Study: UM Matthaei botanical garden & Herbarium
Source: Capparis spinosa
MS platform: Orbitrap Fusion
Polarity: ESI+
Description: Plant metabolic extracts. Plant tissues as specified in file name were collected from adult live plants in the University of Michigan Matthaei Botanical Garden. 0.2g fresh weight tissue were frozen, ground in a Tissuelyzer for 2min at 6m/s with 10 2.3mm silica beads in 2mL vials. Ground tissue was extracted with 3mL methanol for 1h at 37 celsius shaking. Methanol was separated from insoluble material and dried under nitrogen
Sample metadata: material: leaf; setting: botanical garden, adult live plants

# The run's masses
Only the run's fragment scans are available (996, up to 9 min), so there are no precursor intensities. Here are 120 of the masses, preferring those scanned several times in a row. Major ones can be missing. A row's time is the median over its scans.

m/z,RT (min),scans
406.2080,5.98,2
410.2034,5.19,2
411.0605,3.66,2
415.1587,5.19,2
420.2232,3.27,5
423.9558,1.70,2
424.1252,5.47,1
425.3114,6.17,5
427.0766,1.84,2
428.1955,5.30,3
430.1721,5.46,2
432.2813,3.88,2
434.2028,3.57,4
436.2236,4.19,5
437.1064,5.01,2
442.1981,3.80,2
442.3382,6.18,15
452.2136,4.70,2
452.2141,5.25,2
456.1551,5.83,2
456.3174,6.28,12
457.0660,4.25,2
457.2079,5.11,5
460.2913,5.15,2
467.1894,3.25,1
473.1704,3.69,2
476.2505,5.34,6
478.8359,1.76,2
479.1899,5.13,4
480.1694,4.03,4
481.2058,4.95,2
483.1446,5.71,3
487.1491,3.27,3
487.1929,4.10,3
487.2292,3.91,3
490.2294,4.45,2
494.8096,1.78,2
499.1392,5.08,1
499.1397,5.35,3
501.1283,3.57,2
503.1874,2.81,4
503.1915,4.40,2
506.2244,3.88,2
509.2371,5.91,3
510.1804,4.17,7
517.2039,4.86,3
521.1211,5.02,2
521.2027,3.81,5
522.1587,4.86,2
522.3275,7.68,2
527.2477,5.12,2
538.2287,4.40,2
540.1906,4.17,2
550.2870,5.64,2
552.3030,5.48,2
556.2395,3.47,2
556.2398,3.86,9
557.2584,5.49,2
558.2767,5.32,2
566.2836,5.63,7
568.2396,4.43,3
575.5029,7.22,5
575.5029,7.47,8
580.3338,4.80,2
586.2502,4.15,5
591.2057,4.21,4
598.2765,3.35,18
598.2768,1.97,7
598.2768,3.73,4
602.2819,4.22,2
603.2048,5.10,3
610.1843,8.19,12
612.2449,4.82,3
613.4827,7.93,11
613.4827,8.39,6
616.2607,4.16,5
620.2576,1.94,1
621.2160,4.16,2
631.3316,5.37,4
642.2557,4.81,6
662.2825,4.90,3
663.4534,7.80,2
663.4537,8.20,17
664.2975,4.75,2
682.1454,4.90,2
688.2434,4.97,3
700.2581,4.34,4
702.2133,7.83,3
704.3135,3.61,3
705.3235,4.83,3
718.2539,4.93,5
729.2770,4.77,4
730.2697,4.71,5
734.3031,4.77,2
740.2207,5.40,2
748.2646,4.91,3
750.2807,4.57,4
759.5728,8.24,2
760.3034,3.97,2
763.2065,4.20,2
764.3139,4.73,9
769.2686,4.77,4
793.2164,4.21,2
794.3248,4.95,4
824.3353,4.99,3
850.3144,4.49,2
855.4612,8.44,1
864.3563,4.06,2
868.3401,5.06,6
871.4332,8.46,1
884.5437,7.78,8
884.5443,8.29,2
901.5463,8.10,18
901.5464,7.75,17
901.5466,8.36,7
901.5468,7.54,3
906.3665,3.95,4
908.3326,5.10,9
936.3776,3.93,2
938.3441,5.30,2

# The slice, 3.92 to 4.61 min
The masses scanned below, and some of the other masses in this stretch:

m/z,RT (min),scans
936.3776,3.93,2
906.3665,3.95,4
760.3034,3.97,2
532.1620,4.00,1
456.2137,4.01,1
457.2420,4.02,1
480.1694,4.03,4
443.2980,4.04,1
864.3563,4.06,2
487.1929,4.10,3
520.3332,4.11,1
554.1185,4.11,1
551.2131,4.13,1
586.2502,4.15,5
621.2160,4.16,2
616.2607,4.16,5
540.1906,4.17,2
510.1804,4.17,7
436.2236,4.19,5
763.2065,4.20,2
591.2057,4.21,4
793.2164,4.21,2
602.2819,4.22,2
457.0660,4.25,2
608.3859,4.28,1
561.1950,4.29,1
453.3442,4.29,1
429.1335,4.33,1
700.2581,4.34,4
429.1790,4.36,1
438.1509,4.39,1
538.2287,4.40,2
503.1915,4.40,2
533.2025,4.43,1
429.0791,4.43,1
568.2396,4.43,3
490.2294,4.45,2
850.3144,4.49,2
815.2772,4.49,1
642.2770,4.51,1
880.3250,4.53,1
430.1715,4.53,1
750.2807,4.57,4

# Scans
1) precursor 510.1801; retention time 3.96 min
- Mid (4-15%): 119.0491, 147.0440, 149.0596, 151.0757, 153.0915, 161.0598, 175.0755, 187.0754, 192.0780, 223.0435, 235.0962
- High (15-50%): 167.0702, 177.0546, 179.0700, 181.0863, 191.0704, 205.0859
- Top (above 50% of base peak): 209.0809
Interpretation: Ion formula probably C24H32NO9S+. (p = 0.79).
Peak assignments:
119.0491 = C8H7O+
147.0440 = C9H7O2+
149.0596 = C9H9O2+
151.0757 = C9H11O2+
153.0915 = C9H13O2+
161.0598 = C10H9O2+
167.0702 = C9H11O3+
175.0755 = C11H11O2+
177.0546 = C10H9O3+
179.0700 = C10H11O3+
181.0863 = C10H13O3+
187.0754 = C12H11O2+
191.0704 = C11H11O3+
192.0780 = C11H12O3+•
205.0859 = C12H13O3+
209.0809 = C11H13O4+
223.0435 = C11H11O3S+
235.0962 = C13H15O4+

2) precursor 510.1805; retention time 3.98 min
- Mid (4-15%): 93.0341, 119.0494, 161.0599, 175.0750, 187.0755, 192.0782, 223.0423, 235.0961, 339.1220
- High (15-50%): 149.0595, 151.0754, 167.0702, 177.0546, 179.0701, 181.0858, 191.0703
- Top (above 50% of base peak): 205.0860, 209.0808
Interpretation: Ion formula probably C24H32NO9S+. (p = 0.79).
Peak assignments:
93.0341 = C6H5O+
119.0494 = C8H7O+
149.0595 = C9H9O2+
151.0754 = C9H11O2+
161.0599 = C10H9O2+
167.0702 = C9H11O3+
175.0750 = C11H11O2+
177.0546 = C10H9O3+
179.0701 = C10H11O3+
181.0858 = C10H13O3+
187.0755 = C12H11O2+
191.0703 = C11H11O3+
192.0782 = C11H12O3+•
205.0860 = C12H13O3+
209.0808 = C11H13O4+
223.0423 = C11H11O3S+
235.0961 = C13H15O4+
339.1220 = C20H19O5+

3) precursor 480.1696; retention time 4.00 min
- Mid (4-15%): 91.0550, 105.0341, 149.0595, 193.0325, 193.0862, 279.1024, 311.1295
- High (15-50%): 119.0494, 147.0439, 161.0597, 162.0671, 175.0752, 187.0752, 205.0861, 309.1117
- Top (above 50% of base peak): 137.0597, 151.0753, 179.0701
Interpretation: Ion formula probably C23H30NO8S+. (p = 0.79).
Peak assignments:
91.0550 = C7H7+
105.0341 = C7H5O+
119.0494 = C8H7O+
137.0597 = C8H9O2+
147.0439 = C9H7O2+
149.0595 = C9H9O2+
151.0753 = C9H11O2+
161.0597 = C10H9O2+
162.0671 = C10H10O2+•
175.0752 = C11H11O2+
179.0701 = C10H11O3+
187.0752 = C12H11O2+
193.0325 = C10H9O2S+
193.0862 = C11H13O3+
205.0861 = C12H13O3+
279.1024 = C18H15O3+
309.1117 = C19H17O4+

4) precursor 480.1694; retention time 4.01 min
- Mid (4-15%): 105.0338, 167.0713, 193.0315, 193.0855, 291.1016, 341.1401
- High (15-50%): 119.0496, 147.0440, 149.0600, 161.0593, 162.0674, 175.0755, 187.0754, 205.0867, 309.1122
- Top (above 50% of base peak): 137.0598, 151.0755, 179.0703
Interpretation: Ion formula probably C23H30NO8S+. (p = 0.79).
Peak assignments:
105.0338 = C7H5O+
119.0496 = C8H7O+
137.0598 = C8H9O2+
147.0440 = C9H7O2+
149.0600 = C9H9O2+
151.0755 = C9H11O2+
161.0593 = C10H9O2+
162.0674 = C10H10O2+•
167.0713 = C9H11O3+
175.0755 = C11H11O2+
179.0703 = C10H11O3+
187.0754 = C12H11O2+
193.0315 = C10H9O2S+
193.0855 = C11H13O3+
205.0867 = C12H13O3+
309.1122 = C19H17O4+

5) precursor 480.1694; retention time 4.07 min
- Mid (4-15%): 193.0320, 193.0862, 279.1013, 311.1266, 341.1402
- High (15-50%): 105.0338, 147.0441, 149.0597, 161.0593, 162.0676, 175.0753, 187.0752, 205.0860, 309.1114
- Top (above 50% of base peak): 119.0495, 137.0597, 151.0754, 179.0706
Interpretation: Ion formula probably C23H30NO8S+. (p = 0.79).
Peak assignments:
105.0338 = C7H5O+
119.0495 = C8H7O+
137.0597 = C8H9O2+
147.0441 = C9H7O2+
149.0597 = C9H9O2+
151.0754 = C9H11O2+
161.0593 = C10H9O2+
162.0676 = C10H10O2+•
175.0753 = C11H11O2+
179.0706 = C10H11O3+
187.0752 = C12H11O2+
193.0320 = C10H9O2S+
193.0862 = C11H13O3+
205.0860 = C12H13O3+
279.1013 = C18H15O3+
309.1114 = C19H17O4+

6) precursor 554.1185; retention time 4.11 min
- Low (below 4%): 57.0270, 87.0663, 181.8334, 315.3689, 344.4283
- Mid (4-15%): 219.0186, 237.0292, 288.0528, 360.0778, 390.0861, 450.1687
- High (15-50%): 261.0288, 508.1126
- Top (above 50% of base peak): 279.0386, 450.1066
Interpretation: Mass differences fit CH2O2 to 508.1126. Formula candidates: C29H20N3O9+, score 0.16.

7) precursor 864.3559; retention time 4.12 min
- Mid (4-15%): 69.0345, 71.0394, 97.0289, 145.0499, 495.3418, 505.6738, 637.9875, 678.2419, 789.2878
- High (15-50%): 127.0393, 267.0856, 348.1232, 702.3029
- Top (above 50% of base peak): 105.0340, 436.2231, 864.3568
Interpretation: Mass differences fit C6H10O5 to 702.3029. Low-mass fragments fit 145.0499 C6H9O4+, 127.0393 C6H7O3+, 97.0289 C5H5O2+.

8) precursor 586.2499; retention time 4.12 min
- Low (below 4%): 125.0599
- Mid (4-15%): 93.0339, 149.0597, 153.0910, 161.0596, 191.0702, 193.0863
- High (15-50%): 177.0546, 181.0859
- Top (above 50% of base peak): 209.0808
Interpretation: [M+NH4]+ of C27H36O13; a weak lead is Citrusin B, COc1cc(C(O)C(CO)Oc2c(OC)cc(C=CCO)cc2OC)ccc1OC1OC(CO)C(O)C(O)C1O or something close to it. (p = 0.52).
Peak assignments:
93.0339 = C6H5O+
149.0597 = C9H9O2+
153.0910 = C9H13O2+
161.0596 = C10H9O2+
177.0546 = C10H9O3+
181.0859 = C10H13O3+
191.0702 = C11H11O3+
193.0863 = C11H13O3+
209.0808 = C11H13O4+
Candidates for C27H36O13 [M+NH4]+, with the chance of each:
Citrusin B, COc1cc(C(O)C(CO)Oc2c(OC)cc(C=CCO)cc2OC)ccc1OC1OC(CO)C(O)C(O)C1O 0.30
Guaiacylglycerol beta-sinapyl ether 7-O-glucoside, COc1cc(C(OC2OC(CO)C(O)C(O)C2O)C(CO)Oc2c(OC)cc(C=CCO)cc2OC)ccc1O 0.11
COc1cc(C(O)C(CO)Oc2c(OC)cc(C=CCOC3OC(CO)C(O)C(O)C3O)cc2OC)ccc1O 0.03
something else 0.56

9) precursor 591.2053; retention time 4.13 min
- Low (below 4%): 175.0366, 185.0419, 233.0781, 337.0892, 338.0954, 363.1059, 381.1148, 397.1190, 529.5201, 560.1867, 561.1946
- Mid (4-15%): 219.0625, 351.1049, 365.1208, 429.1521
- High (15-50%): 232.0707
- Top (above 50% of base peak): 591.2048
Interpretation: Comes out with scan 8, and the two masses fit one molecule, C27H36O13, as [M+NH4]+ there and [M+Na]+ here. [M+Na]+ of C27H36O13; a weak lead is Citrusin B, COc1cc(C(O)C(CO)Oc2c(OC)cc(C=CCO)cc2OC)ccc1OC1OC(CO)C(O)C(O)C1O or something close to it. (p = 0.61). Likely class: Lignan glycosides.
Peak assignments:
175.0366 = C8H8NaO3+
185.0419 = C6H10NaO5+
219.0625 = C10H12NaO4+
232.0707 = C11H13NaO4+•
233.0781 = C11H14NaO4+
337.0892 = C14H18NaO8+
351.1049 = C15H20NaO8+
363.1059 = C16H20NaO8+
365.1208 = C16H22NaO8+
381.1148 = C16H22NaO9+
429.1521 = C21H26NaO8+
561.1946 = C26H34NaO12+ (CH2O lost)
591.2048 = precursor

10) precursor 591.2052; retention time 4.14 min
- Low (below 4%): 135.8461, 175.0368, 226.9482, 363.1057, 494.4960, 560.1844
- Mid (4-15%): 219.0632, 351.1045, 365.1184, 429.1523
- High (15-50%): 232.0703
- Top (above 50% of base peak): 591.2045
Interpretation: Elutes with scan 8, and the two masses fit one molecule, C27H36O13, as [M+NH4]+ there and [M+Na]+ here. [M+Na]+ of C27H36O13; a weak lead is Citrusin B, COc1cc(C(O)C(CO)Oc2c(OC)cc(C=CCO)cc2OC)ccc1OC1OC(CO)C(O)C(O)C1O or something close to it. (p = 0.60). Likely class: Lignan glycosides.
Peak assignments:
175.0368 = C8H8NaO3+
219.0632 = C10H12NaO4+
232.0703 = C11H13NaO4+•
351.1045 = C15H20NaO8+
363.1057 = C16H20NaO8+
429.1523 = C21H26NaO8+
591.2045 = precursor

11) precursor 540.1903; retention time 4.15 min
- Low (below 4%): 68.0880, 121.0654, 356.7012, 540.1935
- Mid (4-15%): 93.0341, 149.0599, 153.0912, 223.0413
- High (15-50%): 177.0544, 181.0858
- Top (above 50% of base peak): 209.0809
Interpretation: Formula candidates: C19H35NNaO15+, score 0.46; C25H34NO10S+, score 0.25; C21H34NO15+, score 0.15.

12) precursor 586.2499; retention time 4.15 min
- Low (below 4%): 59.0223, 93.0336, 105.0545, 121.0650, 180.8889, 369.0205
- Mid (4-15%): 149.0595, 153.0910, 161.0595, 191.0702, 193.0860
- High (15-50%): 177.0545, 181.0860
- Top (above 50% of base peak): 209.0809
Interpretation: [M+NH4]+ of C27H36O13; a weak lead is Citrusin B, COc1cc(C(O)C(CO)Oc2c(OC)cc(C=CCO)cc2OC)ccc1OC1OC(CO)C(O)C(O)C1O or something close to it. (p = 0.52).
Peak assignments:
149.0595 = C9H9O2+
153.0910 = C9H13O2+
161.0595 = C10H9O2+
177.0545 = C10H9O3+
181.0860 = C10H13O3+
191.0702 = C11H11O3+
193.0860 = C11H13O3+
209.0809 = C11H13O4+
Candidates for C27H36O13 [M+NH4]+, with the chance of each:
Citrusin B, COc1cc(C(O)C(CO)Oc2c(OC)cc(C=CCO)cc2OC)ccc1OC1OC(CO)C(O)C(O)C1O 0.30
Guaiacylglycerol beta-sinapyl ether 7-O-glucoside, COc1cc(C(OC2OC(CO)C(O)C(O)C2O)C(CO)Oc2c(OC)cc(C=CCO)cc2OC)ccc1O 0.11
COc1cc(C(O)C(CO)Oc2c(OC)cc(C=CCOC3OC(CO)C(O)C(O)C3O)cc2OC)ccc1O 0.03
something else 0.56

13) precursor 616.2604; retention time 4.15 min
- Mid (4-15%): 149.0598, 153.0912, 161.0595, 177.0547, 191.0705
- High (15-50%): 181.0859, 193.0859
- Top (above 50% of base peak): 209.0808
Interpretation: [M+NH4]+ of C28H38O14; a weak lead is COc1cc(C=CCO)cc(OC)c1OC(CO)C(O)c1cc(OC)c(OC2OC(CO)C(O)C(O)C2O)c(OC)c1 or something close to it. (p = 0.52). Likely class: Lignan glycosides.
Peak assignments:
149.0598 = C9H9O2+
153.0912 = C9H13O2+
161.0595 = C10H9O2+
177.0547 = C10H9O3+
181.0859 = C10H13O3+
191.0705 = C11H11O3+
193.0859 = C11H13O3+
209.0808 = C11H13O4+
Candidates for C28H38O14 [M+NH4]+, with the chance of each:
COc1cc(C=CCO)cc(OC)c1OC(CO)C(O)c1cc(OC)c(OC2OC(CO)C(O)C(O)C2O)c(OC)c1 0.11
COc1cc(C(O)C(COC2OC(CO)C(O)C(O)C2O)Oc2c(OC)cc(C=CCO)cc2OC)cc(OC)c1O 0.09
COc1cc(C(O)C(CO)Oc2c(OC)cc(C=CCOC3OC(CO)C(O)C(O)C3O)cc2OC)cc(OC)c1O 0.04
COc1cc(C(O)C(COC2C(O)OC(CO)C(O)C2O)Oc2c(OC)cc(C=CCO)cc2OC)cc(OC)c1O 0.03
something else 0.73

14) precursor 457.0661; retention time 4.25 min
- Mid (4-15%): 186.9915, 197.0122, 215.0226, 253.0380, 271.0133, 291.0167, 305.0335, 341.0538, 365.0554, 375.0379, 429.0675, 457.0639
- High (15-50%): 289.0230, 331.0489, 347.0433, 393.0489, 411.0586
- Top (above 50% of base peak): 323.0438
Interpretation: Likely metal adduct ion. (p = 0.74)

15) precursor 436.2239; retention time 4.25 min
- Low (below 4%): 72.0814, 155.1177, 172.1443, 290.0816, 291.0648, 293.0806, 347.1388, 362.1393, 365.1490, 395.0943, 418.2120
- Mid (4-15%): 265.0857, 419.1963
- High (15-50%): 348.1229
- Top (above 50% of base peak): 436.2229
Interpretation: Ion C25H30N3O4+, likely [M+H]+ of C25H29N3O4; structure open. (p = 0.88).
Peak assignments:
72.0814 = C4H10N+
155.1177 = C8H15N2O+
172.1443 = C8H18N3O+
265.0857 = C17H13O3+
290.0816 = C18H12NO3+
291.0648 = C18H11O4+
347.1388 = C21H19N2O3+ (C4H11NO lost)
348.1229 = C21H18NO4+ (C4H12N2 lost)
362.1393 = C22H20NO4+ (C3H10N2 lost)
365.1490 = C21H21N2O4+ (C4H9N lost)
418.2120 = C25H28N3O3+ (H2O lost)
419.1963 = C25H27N2O4+ (NH3 lost)
436.2229 = precursor
Candidates for C25H29N3O4 [M+H]+, with the chance of each:
Cadabicine, O=C1C=Cc2ccc(O)c(c2)Oc2ccc(cc2)C=CC(=O)NCCCNCCCCN1 0.21
O=C1C=Cc2ccc(cc2)Oc2cc(ccc2O)C=CC(=O)NCCCNCCCCN1 (in silico) 0.08
something else 0.71

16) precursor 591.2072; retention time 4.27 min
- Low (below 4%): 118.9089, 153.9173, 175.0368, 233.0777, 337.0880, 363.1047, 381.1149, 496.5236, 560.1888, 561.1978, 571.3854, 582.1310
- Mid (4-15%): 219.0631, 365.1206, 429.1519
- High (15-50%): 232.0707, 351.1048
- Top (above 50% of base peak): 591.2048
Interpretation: Appears at about the same time as scan 8, and together they fit one molecule, C27H36O13, as [M+NH4]+ there and [M+Na]+ here. [M+Na]+ of C27H36O13; a weak lead is Citrusin B, COc1cc(C(O)C(CO)Oc2c(OC)cc(C=CCO)cc2OC)ccc1OC1OC(CO)C(O)C(O)C1O or something close to it. (p = 0.61). Likely class: Lignan glycosides.
Peak assignments:
175.0368 = C8H8NaO3+
219.0631 = C10H12NaO4+
232.0707 = C11H13NaO4+•
233.0777 = C11H14NaO4+
351.1048 = C15H20NaO8+
363.1047 = C16H20NaO8+
365.1206 = C16H22NaO8+
381.1149 = C16H22NaO9+
429.1519 = C21H26NaO8+
591.2048 = precursor

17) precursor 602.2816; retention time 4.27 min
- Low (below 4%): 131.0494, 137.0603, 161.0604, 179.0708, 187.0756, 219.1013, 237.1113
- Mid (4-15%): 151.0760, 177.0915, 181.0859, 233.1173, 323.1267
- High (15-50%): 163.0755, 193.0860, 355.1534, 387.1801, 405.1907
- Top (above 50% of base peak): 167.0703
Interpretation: [M+NH4]+ of C28H40O13; a weak lead is COc1cc(CC(CO)C(COC2OC(CO)C(O)C(O)C2O)Cc2cc(OC)c(O)c(OC)c2)cc(OC)c1O or something close to it. (p = 0.51). Likely class: Lignan glycosides.
Peak assignments:
151.0760 = C9H11O2+
163.0755 = C10H11O2+
167.0703 = C9H11O3+
177.0915 = C11H13O2+
181.0859 = C10H13O3+
193.0860 = C11H13O3+
233.1173 = C14H17O3+
323.1267 = C20H19O4+
405.1907 = C22H29O7+
Candidates for C28H40O13 [M+NH4]+, with the chance of each:
COc1cc(CC(CO)C(COC2OC(CO)C(O)C(O)C2O)Cc2cc(OC)c(O)c(OC)c2)cc(OC)c1O 0.23
COCC(Cc1cc(OC)c(O)c(OC)c1)C(COC1OC(CO)C(O)C(O)C1O)Cc1cc(O)c(O)c(OC)c1 0.04
COc1cc(CC(CO)C(CO)Cc2cc(OC)c(OC3OC(CO)C(O)C(O)C3O)c(OC)c2)cc(OC)c1O 0.03
something else 0.70

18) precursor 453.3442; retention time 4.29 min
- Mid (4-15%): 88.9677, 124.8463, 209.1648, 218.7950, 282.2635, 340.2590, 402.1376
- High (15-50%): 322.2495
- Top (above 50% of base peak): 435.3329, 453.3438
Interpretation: Ion C24H45N4O4+, likely [M+H]+ of C24H44N4O4; structure open. (p = 0.78).
Peak assignments:
209.1648 = C12H21N2O+
322.2495 = C18H32N3O2+
340.2590 = C18H34N3O3+
435.3329 = C24H43N4O3+ (H2O lost)
453.3438 = precursor
Candidates for C24H44N4O4 [M+H]+, with the chance of each:
O=C1CCCCCNC(=O)CCCCCNC(=O)CCCCCNC(=O)CCCCCN1 0.42
CC(C)CC1NC(=O)C(CC(C)C)NC(=O)C(CC(C)C)NC(=O)C(CC(C)C)NC1=O 0.12
O=C1CCCCC(=O)NCCCCCCNC(=O)CCCCC(=O)NCCCCCCN1 0.03
something else 0.43

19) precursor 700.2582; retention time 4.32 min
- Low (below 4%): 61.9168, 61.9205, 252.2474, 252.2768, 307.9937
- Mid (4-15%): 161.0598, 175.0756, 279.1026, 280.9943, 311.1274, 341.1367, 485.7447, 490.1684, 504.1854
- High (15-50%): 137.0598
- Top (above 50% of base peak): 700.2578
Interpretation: Formula candidates: C28H47NO17P+, score 0.18; C33H43NNaO14+, score 0.18.

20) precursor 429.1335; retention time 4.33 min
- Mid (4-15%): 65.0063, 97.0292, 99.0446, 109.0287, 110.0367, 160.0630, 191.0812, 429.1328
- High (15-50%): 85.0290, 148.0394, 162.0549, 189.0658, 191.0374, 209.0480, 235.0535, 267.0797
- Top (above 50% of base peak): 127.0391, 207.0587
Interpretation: Mass differences fit C6H10O5 to 267.0797. Low-mass fragments fit 127.0391 C6H7O3+, 109.0287 C6H5O2+, 99.0446 C5H7O2+, 97.0292 C5H5O2+, 85.0290 C4H5O2+. Formula candidates: C18H25N2O8S+, score 0.31.

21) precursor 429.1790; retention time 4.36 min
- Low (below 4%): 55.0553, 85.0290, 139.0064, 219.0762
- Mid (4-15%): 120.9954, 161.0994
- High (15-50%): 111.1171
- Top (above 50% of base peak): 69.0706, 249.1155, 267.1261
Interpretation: Mass differences fit C6H10O5 to 267.1261, C6H12O6 to 249.1155. Low-mass fragments fit 111.1171 C8H15+, 69.0706 C5H9+. Formula candidates: C17H33O10S+, score 0.10.

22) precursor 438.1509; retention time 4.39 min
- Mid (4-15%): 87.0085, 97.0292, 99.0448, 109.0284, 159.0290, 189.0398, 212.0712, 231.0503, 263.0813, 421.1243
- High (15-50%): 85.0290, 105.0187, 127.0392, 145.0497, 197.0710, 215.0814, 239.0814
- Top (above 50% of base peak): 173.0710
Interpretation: Ion C19H24N3O9+, likely [M+NH4]+ of C19H20N2O9; structure open. (p = 1.00).
Peak assignments:
85.0290 = C4H5O2+
87.0085 = C3H3O3+
97.0292 = C5H5O2+
99.0448 = C5H7O2+
105.0187 = C3H5O4+
109.0284 = C6H5O2+
127.0392 = C6H7O3+
145.0497 = C6H9O4+
159.0290 = C6H7O5+
173.0710 = C10H9N2O+
189.0398 = C7H9O6+
197.0710 = C12H9N2O+
212.0712 = C13H10NO2+
215.0814 = C12H11N2O2+
231.0503 = C9H11O7+
239.0814 = C14H11N2O2+
263.0813 = C16H11N2O2+
421.1243 = C19H21N2O9+ (NH3 lost)
Candidates for C19H20N2O9 [M+NH4]+, with the chance of each:
N#CCc1c[nH]c2cccc(OC3OC(COC(=O)CC(=O)O)C(O)C(O)C3O)c12 (in silico) 0.18
something else 0.82

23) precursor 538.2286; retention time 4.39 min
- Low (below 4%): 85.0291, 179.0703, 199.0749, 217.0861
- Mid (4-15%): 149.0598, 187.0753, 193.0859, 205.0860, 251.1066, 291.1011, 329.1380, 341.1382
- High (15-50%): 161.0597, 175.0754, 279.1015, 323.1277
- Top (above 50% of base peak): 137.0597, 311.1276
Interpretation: [M+NH4]+ of C26H32O11; a weak lead is COc1cc(C2Oc3c(OC)cc(C=CCO)cc3C2COC2OC(CO)C(O)C(O)C2O)ccc1O or something close to it. (p = 0.51). Likely class: 2-arylbenzofuran flavonoids.
Peak assignments:
137.0597 = C8H9O2+
149.0598 = C9H9O2+
161.0597 = C10H9O2+
175.0754 = C11H11O2+
187.0753 = C12H11O2+
193.0859 = C11H13O3+
205.0860 = C12H13O3+
251.1066 = C17H15O2+
279.1015 = C18H15O3+
291.1011 = C19H15O3+
311.1276 = C19H19O4+
329.1380 = C19H21O5+
341.1382 = C20H21O5+

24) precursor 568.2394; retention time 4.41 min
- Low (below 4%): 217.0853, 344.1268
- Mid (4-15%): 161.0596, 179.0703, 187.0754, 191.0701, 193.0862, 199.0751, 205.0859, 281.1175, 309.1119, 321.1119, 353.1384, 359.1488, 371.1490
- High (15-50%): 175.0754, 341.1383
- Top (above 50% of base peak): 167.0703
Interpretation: [M+NH4]+ of C27H34O12; a weak lead is Scorzonoside, COc1cc(C2Oc3c(OC)cc(C=CCO)cc3C2CO)cc(OC)c1OC1OC(CO)C(O)C(O)C1O or something close to it. (p = 0.52). Likely class: 2-arylbenzofuran flavonoids.
Peak assignments:
161.0596 = C10H9O2+
167.0703 = C9H11O3+
175.0754 = C11H11O2+
179.0703 = C10H11O3+
187.0754 = C12H11O2+
191.0701 = C11H11O3+
193.0862 = C11H13O3+
199.0751 = C13H11O2+
205.0859 = C12H13O3+
281.1175 = C18H17O3+
309.1119 = C19H17O4+
341.1383 = C20H21O5+
359.1488 = C20H23O6+
371.1490 = C21H23O6+
Candidates for C27H34O12 [M+NH4]+, with the chance of each:
Scorzonoside, COc1cc(C2Oc3c(OC)cc(C=CCO)cc3C2CO)cc(OC)c1OC1OC(CO)C(O)C(O)C1O 0.13
COc1cc(C2Oc3c(OC)cc(C=CCO)cc3C2COC2OC(CO)C(O)C(O)C2O)cc(OC)c1O 0.04
something else 0.83

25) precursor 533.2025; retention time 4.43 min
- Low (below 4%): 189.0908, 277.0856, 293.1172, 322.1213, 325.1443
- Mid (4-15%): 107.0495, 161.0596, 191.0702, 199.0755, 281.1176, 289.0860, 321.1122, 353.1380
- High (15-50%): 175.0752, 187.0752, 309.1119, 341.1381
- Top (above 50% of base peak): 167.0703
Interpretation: Comes out with scan 24, and together they fit one molecule, C27H34O12, as [M+NH4]+ there and [M+H-H2O]+ here. Without that clue: [M+H-H2O]+ of C27H34O12; a weak lead is COc1cc(C2Oc3c(OC)cc(C=CCO)cc3C2COC2OC(CO)C(O)C(O)C2O)cc(OC)c1O or something close to it. (p = 0.52). Likely class: 2-arylbenzofuran flavonoids.
Peak assignments:
107.0495 = C7H7O+
161.0596 = C10H9O2+
167.0703 = C9H11O3+
175.0752 = C11H11O2+
187.0752 = C12H11O2+
191.0702 = C11H11O3+
199.0755 = C13H11O2+
281.1176 = C18H17O3+
289.0860 = C19H13O3+
309.1119 = C19H17O4+
321.1122 = C20H17O4+
341.1381 = C20H21O5+
353.1380 = C21H21O5+

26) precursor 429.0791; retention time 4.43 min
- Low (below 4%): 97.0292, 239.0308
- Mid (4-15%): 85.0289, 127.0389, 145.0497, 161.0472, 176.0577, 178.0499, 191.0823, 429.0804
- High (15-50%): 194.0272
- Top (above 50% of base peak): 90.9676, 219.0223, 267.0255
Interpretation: Ion C17H21N2O7S2+, likely [M+H]+ of C17H20N2O7S2; structure open. (p = 0.97).
Peak assignments:
85.0289 = C4H5O2+
90.9676 = C2H3S2+
127.0389 = C6H7O3+
145.0497 = C6H9O4+
176.0577 = C9H8N2O2+•
178.0499 = C9H8NO3+
191.0823 = C10H11N2O2+
194.0272 = C9H8NO2S+
219.0223 = C10H7N2O2S+
267.0255 = C11H11N2O2S2+
429.0804 = precursor

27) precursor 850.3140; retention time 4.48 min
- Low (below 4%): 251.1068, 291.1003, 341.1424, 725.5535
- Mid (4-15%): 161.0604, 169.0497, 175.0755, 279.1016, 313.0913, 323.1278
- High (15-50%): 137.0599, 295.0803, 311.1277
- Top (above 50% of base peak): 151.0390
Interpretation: Ion C40H52NO19+, likely [M+NH4]+ of C40H48O19; structure open. (p = 0.94). Likely class: Tannins.
Peak assignments:
137.0599 = C8H9O2+
151.0390 = C8H7O3+
161.0604 = C10H9O2+
169.0497 = C8H9O4+
175.0755 = C11H11O2+
279.1016 = C18H15O3+
295.0803 = C14H15O7+
311.1277 = C19H19O4+
313.0913 = C14H17O8+
323.1278 = C20H19O4+

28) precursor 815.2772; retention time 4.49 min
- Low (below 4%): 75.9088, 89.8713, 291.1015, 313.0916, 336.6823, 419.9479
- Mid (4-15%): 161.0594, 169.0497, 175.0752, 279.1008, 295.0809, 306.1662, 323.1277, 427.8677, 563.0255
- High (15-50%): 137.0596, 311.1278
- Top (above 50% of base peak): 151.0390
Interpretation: Comes out with scan 27, and together they fit one molecule, C40H48O19, as [M+NH4]+ there and [M+H-H2O]+ here. That would make the ion C40H47O18+.
Peak assignments:
137.0596 = C8H9O2+
151.0390 = C8H7O3+
161.0594 = C10H9O2+
169.0497 = C8H9O4+
175.0752 = C11H11O2+
279.1008 = C18H15O3+
295.0809 = C14H15O7+
311.1278 = C19H19O4+
323.1277 = C20H19O4+

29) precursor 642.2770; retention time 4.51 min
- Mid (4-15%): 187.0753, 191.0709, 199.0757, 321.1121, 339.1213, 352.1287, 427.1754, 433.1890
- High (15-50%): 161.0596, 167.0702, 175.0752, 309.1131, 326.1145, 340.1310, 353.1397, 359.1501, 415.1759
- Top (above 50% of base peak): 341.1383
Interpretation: Ion C30H44NO14+, likely [M+NH4]+ of C30H40O14; structure open. (p = 0.98). Likely class: 2-arylbenzofuran flavonoids.
Peak assignments:
161.0596 = C10H9O2+
167.0702 = C9H11O3+
175.0752 = C11H11O2+
187.0753 = C12H11O2+
191.0709 = C11H11O3+
199.0757 = C13H11O2+
309.1131 = C19H17O4+
321.1121 = C20H17O4+
326.1145 = C19H18O5+•
340.1310 = C20H20O5+•
341.1383 = C20H21O5+
353.1397 = C21H21O5+
359.1501 = C20H23O6+
415.1759 = C23H27O7+

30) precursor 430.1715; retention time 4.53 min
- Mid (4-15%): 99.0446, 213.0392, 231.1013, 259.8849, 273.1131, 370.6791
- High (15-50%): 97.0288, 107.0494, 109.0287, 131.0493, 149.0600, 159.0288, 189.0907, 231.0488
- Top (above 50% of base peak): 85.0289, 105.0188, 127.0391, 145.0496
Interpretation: Ion C19H28NO10+, likely [M+NH4]+ of C19H24O10; structure open. (p = 0.94).
Peak assignments:
85.0289 = C4H5O2+
97.0288 = C5H5O2+
99.0446 = C5H7O2+
105.0188 = C3H5O4+
107.0494 = C7H7O+
109.0287 = C6H5O2+
127.0391 = C6H7O3+
131.0493 = C9H7O+
145.0496 = C6H9O4+
149.0600 = C9H9O2+
159.0288 = C6H7O5+
189.0907 = C12H13O2+
213.0392 = C9H9O6+
231.1013 = C14H15O3+
273.1131 = C16H17O4+
Candidates for C19H24O10 [M+NH4]+, with the chance of each:
C=CCc1ccc(OC2OC(COC(=O)CC(=O)O)C(O)C(O)C2O)c(OC)c1 0.26
something else 0.74

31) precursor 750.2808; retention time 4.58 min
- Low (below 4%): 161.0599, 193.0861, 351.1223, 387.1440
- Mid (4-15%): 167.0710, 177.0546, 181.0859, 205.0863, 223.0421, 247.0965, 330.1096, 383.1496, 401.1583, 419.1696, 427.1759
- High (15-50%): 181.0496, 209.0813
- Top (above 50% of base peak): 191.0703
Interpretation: Ion C32H48NO19+, likely [M+NH4]+ of C32H44O19; structure open. This scan alone may not settle the call. (p = 0.75).
Peak assignments:
167.0710 = C9H11O3+
177.0546 = C10H9O3+
181.0496 = C9H9O4+
181.0859 = C10H13O3+
191.0703 = C11H11O3+
205.0863 = C12H13O3+
209.0813 = C11H13O4+
247.0965 = C14H15O4+
383.1496 = C22H23O6+
401.1583 = C22H25O7+
419.1696 = C22H27O8+

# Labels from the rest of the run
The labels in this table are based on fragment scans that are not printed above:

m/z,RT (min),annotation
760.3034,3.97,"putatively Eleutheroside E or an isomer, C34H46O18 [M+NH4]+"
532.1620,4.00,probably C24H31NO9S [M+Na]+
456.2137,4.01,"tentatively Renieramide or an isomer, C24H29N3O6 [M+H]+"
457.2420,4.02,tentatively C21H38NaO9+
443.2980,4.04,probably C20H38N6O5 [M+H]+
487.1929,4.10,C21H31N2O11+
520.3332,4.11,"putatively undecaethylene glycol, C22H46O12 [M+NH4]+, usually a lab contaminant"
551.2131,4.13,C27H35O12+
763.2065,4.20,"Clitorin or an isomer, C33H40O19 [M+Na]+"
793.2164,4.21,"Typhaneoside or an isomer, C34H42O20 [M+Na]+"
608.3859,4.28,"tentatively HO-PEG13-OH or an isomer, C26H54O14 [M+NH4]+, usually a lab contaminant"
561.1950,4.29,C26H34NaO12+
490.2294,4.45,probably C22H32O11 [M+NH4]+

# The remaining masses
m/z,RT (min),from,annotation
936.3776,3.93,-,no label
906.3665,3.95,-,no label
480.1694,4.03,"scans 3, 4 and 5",tentatively C23H30NO8S+
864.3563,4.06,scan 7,no label
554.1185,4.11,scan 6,no label
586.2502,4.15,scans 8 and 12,"tentatively Citrusin B or an isomer, C27H36O13 [M+NH4]+"
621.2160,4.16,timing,probably [M+Na]+ of the molecule that gives 616.2607 (C28H38O14)
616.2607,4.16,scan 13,"tentatively COc1cc(C=CCO)cc(OC)c1OC(CO)C(O)c1cc(OC)c(OC2OC(CO)C(O)C(O)C2O)c(OC)c1 or an isomer, C28H38O14 [M+NH4]+"
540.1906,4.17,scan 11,no label
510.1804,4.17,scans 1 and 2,tentatively C24H32NO9S+
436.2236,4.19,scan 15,probably C25H29N3O4 [M+H]+
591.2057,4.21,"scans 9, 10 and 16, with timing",probably [M+Na]+ of the molecule that gives 586.2502 (tentatively Citrusin B or an isomer)
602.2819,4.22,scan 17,"tentatively COc1cc(CC(CO)C(COC2OC(CO)C(O)C(O)C2O)Cc2cc(OC)c(O)c(OC)c2)cc(OC)c1O or an isomer, C28H40O13 [M+NH4]+"
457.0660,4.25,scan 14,probably a metal adduct ion
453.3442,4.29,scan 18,probably C24H44N4O4 [M+H]+
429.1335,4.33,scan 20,no label
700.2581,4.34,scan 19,no label
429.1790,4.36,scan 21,no label
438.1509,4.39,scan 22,probably C19H20N2O9 [M+NH4]+
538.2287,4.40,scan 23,"tentatively COc1cc(C2Oc3c(OC)cc(C=CCO)cc3C2COC2OC(CO)C(O)C(O)C2O)ccc1O or an isomer, C26H32O11 [M+NH4]+"
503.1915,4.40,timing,probably [M+H-H2O]+ of the molecule that gives 538.2287 (C26H32O11)
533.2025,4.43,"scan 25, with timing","tentatively COc1cc(C2Oc3c(OC)cc(C=CCO)cc3C2COC2OC(CO)C(O)C(O)C2O)cc(OC)c1O or an isomer, C27H34O12 [M+H-H2O]+, though it may just be [M+H-H2O]+ of the molecule that gives 568.2396 (tentatively Scorzonoside or an isomer)"
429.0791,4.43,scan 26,probably C17H20N2O7S2 [M+H]+
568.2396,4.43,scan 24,"tentatively Scorzonoside or an isomer, C27H34O12 [M+NH4]+"
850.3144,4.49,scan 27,probably C40H48O19 [M+NH4]+
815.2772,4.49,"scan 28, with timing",probably [M+H-H2O]+ of the molecule that gives 850.3144 (C40H48O19)
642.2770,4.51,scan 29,probably C30H40O14 [M+NH4]+
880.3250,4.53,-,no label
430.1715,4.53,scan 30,probably C19H24O10 [M+NH4]+
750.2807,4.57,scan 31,probably C32H44O19 [M+NH4]+

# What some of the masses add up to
- At 4.15 min, 2 masses probably come from one molecule, tentatively Citrusin B or an isomer (C27H36O13): 586.2502 [M+NH4]+ and 591.2057 [M+Na]+.
- At 4.16 min, 2 masses probably come from one molecule, tentatively COc1cc(C=CCO)cc(OC)c1OC(CO)C(O)c1cc(OC)c(OC2OC(CO)C(O)C(O)C2O)c(OC)c1 or an isomer (C28H38O14): 616.2607 [M+NH4]+ and 621.2160 [M+Na]+.
- At 4.40 min, 2 masses probably come from one molecule, tentatively COc1cc(C2Oc3c(OC)cc(C=CCO)cc3C2COC2OC(CO)C(O)C(O)C2O)ccc1O or an isomer (C26H32O11): 538.2287 [M+NH4]+ and 503.1915 [M+H-H2O]+.
- At 4.49 min, 2 masses probably come from one molecule, C40H48O19: 850.3144 [M+NH4]+ and 815.2772 [M+H-H2O]+.